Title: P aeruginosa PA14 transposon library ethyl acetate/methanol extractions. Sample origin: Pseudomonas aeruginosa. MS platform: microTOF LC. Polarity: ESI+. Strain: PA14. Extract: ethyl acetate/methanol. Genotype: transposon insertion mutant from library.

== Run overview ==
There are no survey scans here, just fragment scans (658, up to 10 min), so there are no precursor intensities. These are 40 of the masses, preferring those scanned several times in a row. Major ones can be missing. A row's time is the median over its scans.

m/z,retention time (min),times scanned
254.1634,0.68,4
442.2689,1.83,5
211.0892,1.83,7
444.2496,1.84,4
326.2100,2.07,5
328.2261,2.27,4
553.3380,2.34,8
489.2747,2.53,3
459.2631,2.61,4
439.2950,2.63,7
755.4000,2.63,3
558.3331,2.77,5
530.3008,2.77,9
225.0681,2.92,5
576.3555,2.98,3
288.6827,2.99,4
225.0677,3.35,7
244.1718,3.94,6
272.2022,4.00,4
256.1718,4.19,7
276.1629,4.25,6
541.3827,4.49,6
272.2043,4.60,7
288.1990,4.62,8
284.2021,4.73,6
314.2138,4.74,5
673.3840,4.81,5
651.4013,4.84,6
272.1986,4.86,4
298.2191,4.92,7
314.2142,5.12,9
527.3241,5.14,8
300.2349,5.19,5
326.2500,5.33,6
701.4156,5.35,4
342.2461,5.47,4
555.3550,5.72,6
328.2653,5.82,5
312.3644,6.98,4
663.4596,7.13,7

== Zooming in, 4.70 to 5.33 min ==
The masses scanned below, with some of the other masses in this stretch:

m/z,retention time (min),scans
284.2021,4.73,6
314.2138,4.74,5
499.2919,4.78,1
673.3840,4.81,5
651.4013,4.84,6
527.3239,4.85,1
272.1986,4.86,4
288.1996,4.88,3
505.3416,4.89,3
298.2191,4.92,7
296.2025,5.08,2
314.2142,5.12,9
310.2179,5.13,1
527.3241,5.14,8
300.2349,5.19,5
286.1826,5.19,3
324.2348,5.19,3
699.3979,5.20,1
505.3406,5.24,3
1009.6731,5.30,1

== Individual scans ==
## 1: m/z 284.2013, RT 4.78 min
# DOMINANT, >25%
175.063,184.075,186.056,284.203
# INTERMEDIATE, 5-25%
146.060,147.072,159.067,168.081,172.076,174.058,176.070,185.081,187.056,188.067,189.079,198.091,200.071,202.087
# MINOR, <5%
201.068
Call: Likely calcium adduct ion: CaC13H30N3O+. Estimated probability 0.91.

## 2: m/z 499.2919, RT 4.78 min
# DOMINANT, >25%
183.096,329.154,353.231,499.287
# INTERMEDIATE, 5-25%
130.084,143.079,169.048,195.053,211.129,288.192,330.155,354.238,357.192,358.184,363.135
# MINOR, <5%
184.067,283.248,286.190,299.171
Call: [M+Na]+ of C24H44O9; a weak lead is CCCCCCCC(CC(=O)O)OC(=O)CC(CCCCC)OC1OC(C)C(O)C(O)C1O or something close to it. Estimated probability 0.52.
Assigned peaks:
211.129 = C10H20NaO3+
299.171 = C12H27O8+
329.154 = C14H26NaO7+
499.287 = precursor
Structure candidates for C24H44O9 [M+Na]+, most likely first:
CCCCCCCC(CC(=O)O)OC(=O)CC(CCCCC)OC1OC(C)C(O)C(O)C1O 0.14
CCCCCCCC(CC(=O)OC(CCCCC)CC(=O)O)OC1OC(C)C(O)C(O)C1O (in silico) 0.05
something else 0.81

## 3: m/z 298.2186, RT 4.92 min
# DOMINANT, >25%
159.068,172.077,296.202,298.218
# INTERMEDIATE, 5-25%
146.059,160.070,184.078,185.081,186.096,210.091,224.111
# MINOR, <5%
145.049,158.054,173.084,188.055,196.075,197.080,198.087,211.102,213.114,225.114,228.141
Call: Best ion formula, uncertain: C20H28NO+. A better scan would help confirm this. Estimated probability 0.80.
Assigned peaks:
146.059 = C9H8NO+
172.077 = C11H10NO+
184.078 = C12H10NO+
298.218 = precursor

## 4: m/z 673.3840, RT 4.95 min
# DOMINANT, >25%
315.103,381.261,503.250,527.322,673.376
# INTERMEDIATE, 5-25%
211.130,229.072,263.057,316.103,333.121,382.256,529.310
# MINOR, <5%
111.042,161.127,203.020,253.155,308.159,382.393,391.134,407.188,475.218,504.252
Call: [M+Na]+ of C32H58O13; a weak lead is Rha-Rha-C10-C10, CCCCCCCC(CC(=O)O)OC(=O)CC(CCCCCCC)OC1OC(C)C(O)C(O)C1OC1OC(C)C(O)C(O)C1O or something close to it. Estimated probability 0.62. Likely class: Fatty Acyls.
Assigned peaks:
111.042 = C4H8NaO2+
203.020 = C7H7O7+
229.072 = C10H13O6+
263.057 = C13H11O6+
673.376 = precursor

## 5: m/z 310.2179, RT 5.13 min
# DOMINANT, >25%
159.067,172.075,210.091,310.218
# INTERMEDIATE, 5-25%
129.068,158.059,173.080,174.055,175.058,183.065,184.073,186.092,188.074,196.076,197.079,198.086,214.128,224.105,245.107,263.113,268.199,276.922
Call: Best ion formula, uncertain: C21H28NO+. A better scan would help confirm this. Estimated probability 0.74.
Assigned peaks:
129.068 = C10H9+
158.059 = C10H8NO+
172.075 = C11H10NO+
186.092 = C12H12NO+
196.076 = C13H10NO+
210.091 = C14H12NO+
224.105 = C15H14NO+
310.218 = precursor

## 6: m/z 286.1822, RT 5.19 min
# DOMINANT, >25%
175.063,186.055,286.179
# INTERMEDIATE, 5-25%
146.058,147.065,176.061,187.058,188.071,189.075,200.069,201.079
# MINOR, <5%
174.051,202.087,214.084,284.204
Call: Likely calcium adduct ion: CaC15H29NNa+. Estimated probability 0.79.

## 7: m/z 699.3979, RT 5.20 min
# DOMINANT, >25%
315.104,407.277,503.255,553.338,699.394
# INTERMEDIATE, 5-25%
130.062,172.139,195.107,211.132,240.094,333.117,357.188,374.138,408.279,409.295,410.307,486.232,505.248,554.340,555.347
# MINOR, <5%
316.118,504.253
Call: Likely formula C34H60O13 ([M+Na]+, ion C34H60NaO13+). Estimated probability 0.93.
Structure candidates for C34H60O13 [M+Na]+, most likely first:
CCCCCCCC=CC(CC(=O)O)OC(=O)CC(CCCCCCC)OC1OC(C)C(O)C(O)C1OC1OC(C)C(O)C(O)C1O (in silico) 0.12
something else 0.88

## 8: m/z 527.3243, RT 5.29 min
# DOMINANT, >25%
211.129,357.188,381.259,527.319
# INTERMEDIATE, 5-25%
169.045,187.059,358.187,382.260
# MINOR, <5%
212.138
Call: [M+Na]+ of C26H48O9; probably Rha-C10-C10, CCCCCCCC(CC(=O)O)OC(=O)CC(CCCCCCC)OC1OC(C)C(O)C(O)C1O or a near isomer. Estimated probability 0.80.
Assigned peaks:
211.129 = C10H20NaO3+
381.259 = C20H38NaO5+
527.319 = precursor

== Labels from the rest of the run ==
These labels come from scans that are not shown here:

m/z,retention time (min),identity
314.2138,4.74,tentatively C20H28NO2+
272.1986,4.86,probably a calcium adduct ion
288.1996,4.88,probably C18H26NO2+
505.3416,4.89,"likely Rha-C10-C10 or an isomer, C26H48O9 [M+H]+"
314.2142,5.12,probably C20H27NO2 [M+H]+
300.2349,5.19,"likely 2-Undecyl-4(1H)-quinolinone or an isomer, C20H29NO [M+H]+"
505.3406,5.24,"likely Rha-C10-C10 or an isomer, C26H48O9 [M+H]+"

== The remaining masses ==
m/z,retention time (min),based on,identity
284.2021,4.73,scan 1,probably a calcium adduct ion
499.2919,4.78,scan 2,"tentatively CCCCCCCC(CC(=O)O)OC(=O)CC(CCCCC)OC1OC(C)C(O)C(O)C1O or an isomer, C24H44O9 [M+Na]+"
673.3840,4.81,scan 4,"tentatively Rha-Rha-C10-C10 or an isomer, C32H58O13 [M+Na]+"
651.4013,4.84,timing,probably [M+H]+ of the molecule that gives 673.3840 (tentatively Rha-Rha-C10-C10 or an isomer)
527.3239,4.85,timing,probably [M+Na]+ of the molecule that gives 505.3416 (likely Rha-C10-C10 or an isomer)
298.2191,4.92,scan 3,tentatively C20H28NO+
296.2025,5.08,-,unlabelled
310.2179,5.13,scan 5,tentatively C21H28NO+
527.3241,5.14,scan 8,"likely Rha-C10-C10 or an isomer, C26H48O9 [M+Na]+"
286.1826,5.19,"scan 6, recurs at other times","probably a calcium adduct ion (perhaps background, or a peak's tail)"
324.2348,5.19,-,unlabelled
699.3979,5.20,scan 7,probably C34H60O13 [M+Na]+
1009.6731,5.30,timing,probably [2M+H]+ of the molecule that gives 505.3406 (likely Rha-C10-C10 or an isomer)

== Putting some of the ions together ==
- At 4.81 min, 2 masses probably come from one molecule, tentatively Rha-Rha-C10-C10 or an isomer (C32H58O13): 673.3840 [M+Na]+ and 651.4013 [M+H]+.
- At 4.89 min, 2 masses probably come from one molecule, likely Rha-C10-C10 or an isomer (C26H48O9): 505.3416 [M+H]+ and 527.3239 [M+Na]+.
- At 5.24 min, 2 masses probably come from one molecule, likely Rha-C10-C10 or an isomer (C26H48O9): 505.3406 [M+H]+ and 1009.6731 [2M+H]+.